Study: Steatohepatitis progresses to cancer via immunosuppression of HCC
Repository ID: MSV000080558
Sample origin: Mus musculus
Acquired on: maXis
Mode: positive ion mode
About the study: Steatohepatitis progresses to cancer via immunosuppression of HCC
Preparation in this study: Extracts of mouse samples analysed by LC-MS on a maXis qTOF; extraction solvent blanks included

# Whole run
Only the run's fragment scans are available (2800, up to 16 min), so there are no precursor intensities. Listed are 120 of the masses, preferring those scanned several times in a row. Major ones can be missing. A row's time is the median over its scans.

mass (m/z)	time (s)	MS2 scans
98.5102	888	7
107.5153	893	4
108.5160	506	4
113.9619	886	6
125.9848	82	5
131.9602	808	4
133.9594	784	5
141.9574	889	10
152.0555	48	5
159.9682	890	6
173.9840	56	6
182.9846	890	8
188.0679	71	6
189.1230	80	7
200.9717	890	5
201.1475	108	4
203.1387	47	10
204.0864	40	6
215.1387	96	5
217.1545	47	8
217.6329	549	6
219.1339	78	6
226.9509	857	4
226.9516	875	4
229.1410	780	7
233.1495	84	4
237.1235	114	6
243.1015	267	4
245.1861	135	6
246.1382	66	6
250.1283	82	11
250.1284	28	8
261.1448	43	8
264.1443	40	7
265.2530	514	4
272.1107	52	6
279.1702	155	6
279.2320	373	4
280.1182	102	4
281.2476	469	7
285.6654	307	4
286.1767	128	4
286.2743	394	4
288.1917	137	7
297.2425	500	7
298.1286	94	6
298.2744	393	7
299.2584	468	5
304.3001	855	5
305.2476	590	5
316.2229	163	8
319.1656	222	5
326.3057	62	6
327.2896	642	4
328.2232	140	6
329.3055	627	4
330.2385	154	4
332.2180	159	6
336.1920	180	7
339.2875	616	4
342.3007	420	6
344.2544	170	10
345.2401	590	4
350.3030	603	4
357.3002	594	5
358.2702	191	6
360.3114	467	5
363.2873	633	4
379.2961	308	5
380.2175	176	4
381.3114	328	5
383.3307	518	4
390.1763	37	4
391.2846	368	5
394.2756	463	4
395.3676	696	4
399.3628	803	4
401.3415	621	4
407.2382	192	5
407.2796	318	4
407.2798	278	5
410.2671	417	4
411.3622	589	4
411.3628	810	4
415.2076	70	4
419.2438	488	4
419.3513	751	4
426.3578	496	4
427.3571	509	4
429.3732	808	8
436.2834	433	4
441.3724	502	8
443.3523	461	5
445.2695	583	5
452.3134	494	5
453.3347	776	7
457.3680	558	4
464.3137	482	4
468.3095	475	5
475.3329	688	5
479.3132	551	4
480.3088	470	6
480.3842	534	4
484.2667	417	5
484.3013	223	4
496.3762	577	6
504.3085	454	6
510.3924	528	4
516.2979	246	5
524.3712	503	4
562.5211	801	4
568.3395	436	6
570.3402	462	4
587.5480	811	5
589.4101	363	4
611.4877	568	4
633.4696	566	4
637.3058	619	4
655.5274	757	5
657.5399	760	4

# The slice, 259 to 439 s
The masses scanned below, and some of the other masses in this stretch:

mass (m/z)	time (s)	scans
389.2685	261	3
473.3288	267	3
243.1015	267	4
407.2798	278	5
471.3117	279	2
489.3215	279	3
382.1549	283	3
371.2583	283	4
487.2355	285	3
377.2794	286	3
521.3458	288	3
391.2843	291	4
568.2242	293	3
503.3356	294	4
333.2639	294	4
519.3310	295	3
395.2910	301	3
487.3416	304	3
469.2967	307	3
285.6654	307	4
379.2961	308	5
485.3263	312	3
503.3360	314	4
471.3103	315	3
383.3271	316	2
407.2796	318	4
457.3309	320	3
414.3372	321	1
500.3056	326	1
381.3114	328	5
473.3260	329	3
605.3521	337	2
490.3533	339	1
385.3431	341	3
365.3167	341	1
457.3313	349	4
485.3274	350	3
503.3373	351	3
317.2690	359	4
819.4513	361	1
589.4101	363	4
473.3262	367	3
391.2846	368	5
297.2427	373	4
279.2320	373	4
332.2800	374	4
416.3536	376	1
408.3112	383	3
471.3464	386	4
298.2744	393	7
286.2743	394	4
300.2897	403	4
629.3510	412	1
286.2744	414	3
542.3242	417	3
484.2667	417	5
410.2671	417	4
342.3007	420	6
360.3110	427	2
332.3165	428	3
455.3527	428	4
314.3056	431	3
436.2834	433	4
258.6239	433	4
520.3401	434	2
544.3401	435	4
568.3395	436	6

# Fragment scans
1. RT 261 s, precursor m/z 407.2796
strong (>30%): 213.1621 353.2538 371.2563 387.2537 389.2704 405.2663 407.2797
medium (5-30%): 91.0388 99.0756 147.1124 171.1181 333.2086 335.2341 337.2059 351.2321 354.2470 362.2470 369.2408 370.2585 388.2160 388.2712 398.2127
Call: Ion formula probably C24H39O5+.

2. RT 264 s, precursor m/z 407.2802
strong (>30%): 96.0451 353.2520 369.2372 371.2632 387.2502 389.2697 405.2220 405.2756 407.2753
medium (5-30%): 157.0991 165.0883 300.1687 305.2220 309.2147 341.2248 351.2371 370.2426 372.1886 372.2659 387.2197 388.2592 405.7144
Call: The ion is C24H39O5+. This scan alone may not settle the call. Some main peaks are unassigned, so the spectrum may be mixed.

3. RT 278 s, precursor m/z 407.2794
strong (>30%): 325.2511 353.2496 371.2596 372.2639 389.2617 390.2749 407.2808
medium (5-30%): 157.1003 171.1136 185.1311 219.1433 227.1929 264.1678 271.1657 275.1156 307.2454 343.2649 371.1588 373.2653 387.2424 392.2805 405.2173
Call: Ion C24H39O5+, likely [M+H]+ of C24H38O5; structure open.

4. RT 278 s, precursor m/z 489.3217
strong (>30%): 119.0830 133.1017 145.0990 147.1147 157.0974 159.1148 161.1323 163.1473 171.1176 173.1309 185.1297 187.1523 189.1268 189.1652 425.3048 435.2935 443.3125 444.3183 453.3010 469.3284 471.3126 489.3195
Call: The ion is C29H45O6+. This scan alone may not settle the call.

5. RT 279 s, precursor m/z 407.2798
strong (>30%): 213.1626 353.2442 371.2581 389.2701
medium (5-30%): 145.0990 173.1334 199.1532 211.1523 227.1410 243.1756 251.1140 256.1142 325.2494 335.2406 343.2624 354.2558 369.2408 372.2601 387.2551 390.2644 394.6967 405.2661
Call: Ion C24H39O5+, likely [M+H]+ of C24H38O5; structure open.

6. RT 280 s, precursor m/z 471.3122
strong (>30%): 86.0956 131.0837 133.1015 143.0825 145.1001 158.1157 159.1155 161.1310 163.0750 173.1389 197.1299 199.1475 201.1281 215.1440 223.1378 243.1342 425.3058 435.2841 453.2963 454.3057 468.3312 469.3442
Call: Neutral losses: CH2O2 to 425.3058. Low-mass fragments fit 173.1389 C7H17N4O+, 161.1310 C12H17+, 159.1155 C12H15+, 145.1001 C11H13+, 86.0956 C5H12N+.

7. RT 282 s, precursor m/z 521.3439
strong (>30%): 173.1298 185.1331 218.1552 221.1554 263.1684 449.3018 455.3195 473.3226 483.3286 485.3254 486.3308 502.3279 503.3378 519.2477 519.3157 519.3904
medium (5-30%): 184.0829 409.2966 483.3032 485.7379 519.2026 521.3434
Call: Not annotated.

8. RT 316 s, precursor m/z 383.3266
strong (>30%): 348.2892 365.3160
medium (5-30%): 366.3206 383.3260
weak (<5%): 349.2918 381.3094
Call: Ion C22H43N2O3+, likely [M+H]+ of C22H42N2O3; structure open. Estimated probability 0.96.
Fragment ions:
  m/z 383.3260 precursor
  m/z 365.3160 C22H41N2O2+
  m/z 348.2892 C22H38NO2+

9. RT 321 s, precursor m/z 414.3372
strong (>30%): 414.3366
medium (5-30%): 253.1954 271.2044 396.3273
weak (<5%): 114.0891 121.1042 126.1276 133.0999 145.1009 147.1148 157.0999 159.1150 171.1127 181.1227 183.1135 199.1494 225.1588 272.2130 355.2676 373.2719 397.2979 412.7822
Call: Low-mass fragments fit 157.0999 C12H13+, 145.1009 C11H13+, 133.0999 C10H13+, 126.1276 C8H16N+.

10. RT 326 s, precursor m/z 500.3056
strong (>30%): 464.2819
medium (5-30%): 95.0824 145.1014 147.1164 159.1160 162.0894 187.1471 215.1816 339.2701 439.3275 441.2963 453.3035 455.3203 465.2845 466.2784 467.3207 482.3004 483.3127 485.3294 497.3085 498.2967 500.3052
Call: The ion is C26H46NO6S+. Estimated probability 0.94. Likely class: Steroids and steroid derivatives.
Fragment ions:
  m/z 500.3052 precursor
  m/z 467.3207 C26H45NO6+•
  m/z 464.2819 C26H42NO4S+
  m/z 339.2701 C21H39OS+
  m/z 215.1816 C13H27S+
  m/z 187.1471 C14H19+
  m/z 159.1160 C12H15+
  m/z 147.1164 C11H15+
  m/z 145.1014 C11H13+
Ranked candidates for C26H45NO6S [M+H]+:
  Taurodeoxycholic acid, CC(CCC(=O)NCCS(=O)(=O)O)C1CCC2C3CCC4CC(O)CCC4(C)C3CC(O)C12C (0.26)
  CC(CCC(=O)NCCS(=O)(=O)O)C1CCC2C1C(C)CC1C2C(O)CC2CC(O)CCC21C (0.03)
  other (0.71)

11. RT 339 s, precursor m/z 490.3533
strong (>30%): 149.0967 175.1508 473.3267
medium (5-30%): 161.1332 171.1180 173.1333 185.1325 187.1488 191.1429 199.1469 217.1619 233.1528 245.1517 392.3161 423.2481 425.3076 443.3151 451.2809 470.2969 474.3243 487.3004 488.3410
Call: Ion formula probably C29H48NO5+.

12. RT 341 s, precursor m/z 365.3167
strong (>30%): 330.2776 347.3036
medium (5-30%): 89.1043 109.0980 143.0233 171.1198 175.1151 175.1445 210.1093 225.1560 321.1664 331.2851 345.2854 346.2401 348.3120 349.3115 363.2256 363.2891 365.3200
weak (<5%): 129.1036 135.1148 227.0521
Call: The ion is C22H41N2O2+. Estimated probability 0.95.
Fragment ions:
  m/z 348.3120 C22H40N2O+•
  m/z 347.3036 C22H39N2O+
  m/z 331.2851 C22H37NO+•
  m/z 330.2776 C22H36NO+

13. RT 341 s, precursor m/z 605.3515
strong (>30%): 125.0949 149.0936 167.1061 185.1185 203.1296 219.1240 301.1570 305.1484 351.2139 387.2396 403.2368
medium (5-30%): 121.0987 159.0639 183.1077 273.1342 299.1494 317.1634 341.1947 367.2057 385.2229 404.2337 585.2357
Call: Unknown.

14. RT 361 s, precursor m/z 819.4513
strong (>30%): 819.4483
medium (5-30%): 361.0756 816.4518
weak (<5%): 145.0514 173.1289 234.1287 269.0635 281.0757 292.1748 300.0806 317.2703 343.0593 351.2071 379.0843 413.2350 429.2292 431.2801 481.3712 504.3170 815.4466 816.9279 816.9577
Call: Ion C42H68NaO14+, likely [M+Na]+ of C42H68O14; structure open. Estimated probability 0.81.
Fragment ions:
  m/z 819.4483 precursor
  m/z 504.3170 C31H45NaO4+•
  m/z 481.3712 C25H53O8+
  m/z 429.2292 C18H37O11+
  m/z 413.2350 C18H37O10+
  m/z 361.0756 C14H17O11+
  m/z 343.0593 C21H11O5+
  m/z 281.0757 C15H14NaO4+
  m/z 269.0635 C12H13O7+
Ranked candidates for C42H68O14 [M+Na]+:
  Soyasaponin III, CC1(C)CC(O)C2(C)CCC3(C)C(=CCC4C5(C)CCC(OC6OC(C(=O)O)C(O)C(O)C6OC6OC(CO)C(O)C(O)C6O)C(C)(CO)C5CCC43C)C2C1 (0.38)
  CC1(C)CCC2(CO)C(O)CC3(C)C(=CCC4C5(C)CCC(OC6OC(C(=O)O)C(O)C(OC7OC(CO)C(O)C(O)C7O)C6O)C(C)(C)C5CCC43C)C2C1 (0.03)
  other (0.59)

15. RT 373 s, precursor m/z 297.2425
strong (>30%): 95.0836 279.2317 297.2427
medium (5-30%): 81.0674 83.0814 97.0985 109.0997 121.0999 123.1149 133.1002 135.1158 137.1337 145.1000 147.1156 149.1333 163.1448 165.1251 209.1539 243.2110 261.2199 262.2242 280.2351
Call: C18H32O3, seen as [M+H]+: FA 18:2;O. (fatty acid).
Fragment ions:
  m/z 297.2427 precursor
  m/z 279.2317 C18H31O2+
  m/z 261.2199 C18H29O+
  m/z 147.1156 C11H15+
  m/z 145.1000 C11H13+
  m/z 135.1158 C10H15+
  m/z 133.1002 C10H13+
  m/z 121.0999 C9H13+
  m/z 109.0997 C8H13+

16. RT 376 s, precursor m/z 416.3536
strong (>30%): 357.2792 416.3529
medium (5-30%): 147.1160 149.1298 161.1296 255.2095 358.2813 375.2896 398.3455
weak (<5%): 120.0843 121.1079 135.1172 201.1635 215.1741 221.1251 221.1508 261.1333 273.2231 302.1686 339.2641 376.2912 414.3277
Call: Neutral losses: C3H9N to 357.2792. Low-mass fragments fit 147.1160 C11H15+.

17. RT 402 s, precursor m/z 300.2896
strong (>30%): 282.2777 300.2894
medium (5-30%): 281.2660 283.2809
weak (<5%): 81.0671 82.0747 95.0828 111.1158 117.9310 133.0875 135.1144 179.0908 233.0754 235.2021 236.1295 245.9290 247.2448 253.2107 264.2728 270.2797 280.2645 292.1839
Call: The ion is C18H38NO2+. Estimated probability 1.00.
Fragment ions:
  m/z 300.2894 precursor
  m/z 282.2777 C18H36NO+
  m/z 111.1158 C8H15+

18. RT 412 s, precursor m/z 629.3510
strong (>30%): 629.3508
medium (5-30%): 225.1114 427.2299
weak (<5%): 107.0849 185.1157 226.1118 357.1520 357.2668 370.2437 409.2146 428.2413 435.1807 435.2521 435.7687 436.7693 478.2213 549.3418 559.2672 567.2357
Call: Ion formula probably C30H54NaO12+. Estimated probability 0.76.
Fragment ions:
  m/z 629.3508 precursor
  m/z 559.2672 C25H44NaO12+
  m/z 435.1807 C17H32NaO11+
  m/z 357.1520 C17H25O8+
  m/z 225.1114 C12H17O4+
  m/z 185.1157 C10H17O3+
  m/z 107.0849 C8H11+

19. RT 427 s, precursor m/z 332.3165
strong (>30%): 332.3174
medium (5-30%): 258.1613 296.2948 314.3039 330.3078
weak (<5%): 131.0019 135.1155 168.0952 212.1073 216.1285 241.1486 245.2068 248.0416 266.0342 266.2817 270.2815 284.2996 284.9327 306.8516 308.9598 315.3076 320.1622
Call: Neutral losses: H2O to 314.3039, 2 H2O to 296.2948.

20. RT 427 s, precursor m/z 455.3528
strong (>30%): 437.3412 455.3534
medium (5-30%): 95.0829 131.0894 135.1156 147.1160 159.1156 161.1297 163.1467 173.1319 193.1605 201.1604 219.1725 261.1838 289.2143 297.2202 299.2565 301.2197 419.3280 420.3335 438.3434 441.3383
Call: Neutral losses: H2O to 437.3412. Low-mass fragments fit 173.1319 C13H17+, 163.1467 C12H19+, 159.1156 C12H15+, 147.1160 C11H15+, 135.1156 C10H15+.

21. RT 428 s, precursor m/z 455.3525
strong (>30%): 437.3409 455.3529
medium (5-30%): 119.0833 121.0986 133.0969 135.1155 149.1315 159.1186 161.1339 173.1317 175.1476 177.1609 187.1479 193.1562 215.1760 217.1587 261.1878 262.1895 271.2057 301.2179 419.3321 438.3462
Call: Neutral losses: H2O to 437.3409. Low-mass fragments fit 173.1317 C13H17+, 149.1315 C11H17+, 135.1155 C10H15+, 133.0969 C5H13N2O2+.

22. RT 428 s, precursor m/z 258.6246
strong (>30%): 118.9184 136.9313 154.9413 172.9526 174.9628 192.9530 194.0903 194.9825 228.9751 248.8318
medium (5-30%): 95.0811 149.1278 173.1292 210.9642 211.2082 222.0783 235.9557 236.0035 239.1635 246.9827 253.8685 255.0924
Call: Reads as inorganic or metal-containing ion. Estimated probability 0.65.

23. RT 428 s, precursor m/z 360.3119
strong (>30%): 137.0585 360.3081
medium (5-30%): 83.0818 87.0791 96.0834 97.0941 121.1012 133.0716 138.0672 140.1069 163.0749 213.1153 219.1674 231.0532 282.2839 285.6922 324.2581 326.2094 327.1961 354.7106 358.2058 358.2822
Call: Ion formula probably C20H42NO4+. This scan alone may not settle the call.

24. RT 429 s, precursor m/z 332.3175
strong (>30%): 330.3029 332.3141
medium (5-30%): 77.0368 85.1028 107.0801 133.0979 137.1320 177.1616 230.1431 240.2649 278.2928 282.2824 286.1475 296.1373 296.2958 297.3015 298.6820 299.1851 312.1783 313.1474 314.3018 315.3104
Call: Ion formula probably C19H42NO3+. This scan alone may not settle the call.

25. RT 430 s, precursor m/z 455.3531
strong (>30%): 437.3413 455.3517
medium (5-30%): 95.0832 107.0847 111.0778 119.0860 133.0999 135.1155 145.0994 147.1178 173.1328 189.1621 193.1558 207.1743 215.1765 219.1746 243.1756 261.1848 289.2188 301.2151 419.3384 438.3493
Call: The ion is C30H47O3+. This scan alone may not settle the call.

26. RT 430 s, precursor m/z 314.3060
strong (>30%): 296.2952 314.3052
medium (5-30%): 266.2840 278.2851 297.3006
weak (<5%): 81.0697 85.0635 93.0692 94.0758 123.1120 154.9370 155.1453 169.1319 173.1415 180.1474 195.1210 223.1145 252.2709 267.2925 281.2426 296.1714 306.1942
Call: The ion is C19H40NO2+. This scan alone may not settle the call.

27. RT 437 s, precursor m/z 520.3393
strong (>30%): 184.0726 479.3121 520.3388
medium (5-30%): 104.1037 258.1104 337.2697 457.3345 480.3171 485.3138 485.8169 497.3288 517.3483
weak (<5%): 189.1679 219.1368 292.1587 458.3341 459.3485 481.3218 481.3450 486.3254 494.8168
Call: The ion is C26H51NO7P+. Estimated probability 0.96. Likely class: Glycerophospholipids.
Fragment ions:
  m/z 520.3388 precursor
  m/z 479.3121 C24H48O7P+
  m/z 258.1104 C15H16NO3+
  m/z 184.0726 C5H15NO4P+

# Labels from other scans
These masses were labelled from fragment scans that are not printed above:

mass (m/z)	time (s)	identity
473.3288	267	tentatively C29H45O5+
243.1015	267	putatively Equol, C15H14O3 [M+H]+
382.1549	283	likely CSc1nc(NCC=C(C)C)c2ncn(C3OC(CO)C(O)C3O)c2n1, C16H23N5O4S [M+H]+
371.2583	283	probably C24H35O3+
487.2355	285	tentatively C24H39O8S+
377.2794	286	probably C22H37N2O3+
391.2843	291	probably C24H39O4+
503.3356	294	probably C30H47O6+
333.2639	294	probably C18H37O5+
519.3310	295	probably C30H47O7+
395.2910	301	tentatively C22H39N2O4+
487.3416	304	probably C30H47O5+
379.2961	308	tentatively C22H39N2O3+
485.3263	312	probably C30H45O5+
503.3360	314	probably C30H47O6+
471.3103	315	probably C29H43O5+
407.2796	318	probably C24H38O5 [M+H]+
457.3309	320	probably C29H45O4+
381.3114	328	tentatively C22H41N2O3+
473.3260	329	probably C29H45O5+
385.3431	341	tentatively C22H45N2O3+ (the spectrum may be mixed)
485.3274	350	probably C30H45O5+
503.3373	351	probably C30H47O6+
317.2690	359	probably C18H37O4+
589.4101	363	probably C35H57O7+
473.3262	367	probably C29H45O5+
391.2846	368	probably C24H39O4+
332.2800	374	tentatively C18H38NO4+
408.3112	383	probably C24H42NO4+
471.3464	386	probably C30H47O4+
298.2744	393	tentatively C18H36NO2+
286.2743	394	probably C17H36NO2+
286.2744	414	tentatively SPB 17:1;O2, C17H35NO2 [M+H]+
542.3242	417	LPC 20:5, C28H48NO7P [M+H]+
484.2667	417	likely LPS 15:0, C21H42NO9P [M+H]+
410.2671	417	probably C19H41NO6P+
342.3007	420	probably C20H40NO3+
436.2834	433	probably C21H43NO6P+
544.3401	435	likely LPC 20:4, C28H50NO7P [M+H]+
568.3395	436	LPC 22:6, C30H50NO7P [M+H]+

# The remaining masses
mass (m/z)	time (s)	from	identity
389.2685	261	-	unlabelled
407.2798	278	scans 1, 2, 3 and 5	probably C24H38O5 [M+H]+
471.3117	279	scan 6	unlabelled
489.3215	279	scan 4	probably C29H45O6+
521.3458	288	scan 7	unlabelled
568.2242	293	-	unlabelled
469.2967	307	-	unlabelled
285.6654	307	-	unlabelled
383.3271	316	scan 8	probably C22H42N2O3 [M+H]+
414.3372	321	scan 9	unlabelled
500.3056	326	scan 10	C26H46NO6S+
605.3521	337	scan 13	unlabelled
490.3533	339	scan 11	tentatively C29H48NO5+
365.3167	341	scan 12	C22H41N2O2+
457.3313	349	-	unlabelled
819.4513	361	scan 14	probably C42H68O14 [M+Na]+
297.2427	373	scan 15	putatively FA 18:2;O, C18H32O3 [M+H]+
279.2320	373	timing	probably [M+H-H2O]+ of the molecule that gives 297.2427 (putatively FA 18:2;O)
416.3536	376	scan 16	unlabelled
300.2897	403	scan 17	C18H38NO2+
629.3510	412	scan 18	tentatively C30H54NaO12+
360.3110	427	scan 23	tentatively C20H42NO4+
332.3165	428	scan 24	tentatively C19H42NO3+
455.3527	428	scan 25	probably C30H47O3+
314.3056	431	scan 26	probably C19H40NO2+
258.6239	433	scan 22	probably an inorganic or metal-containing ion
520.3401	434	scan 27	C26H51NO7P+

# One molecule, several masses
- At 373 s, 2 masses probably come from one molecule, putatively FA 18:2;O (C18H32O3): 297.2427 [M+H]+ and 279.2320 [M+H-H2O]+.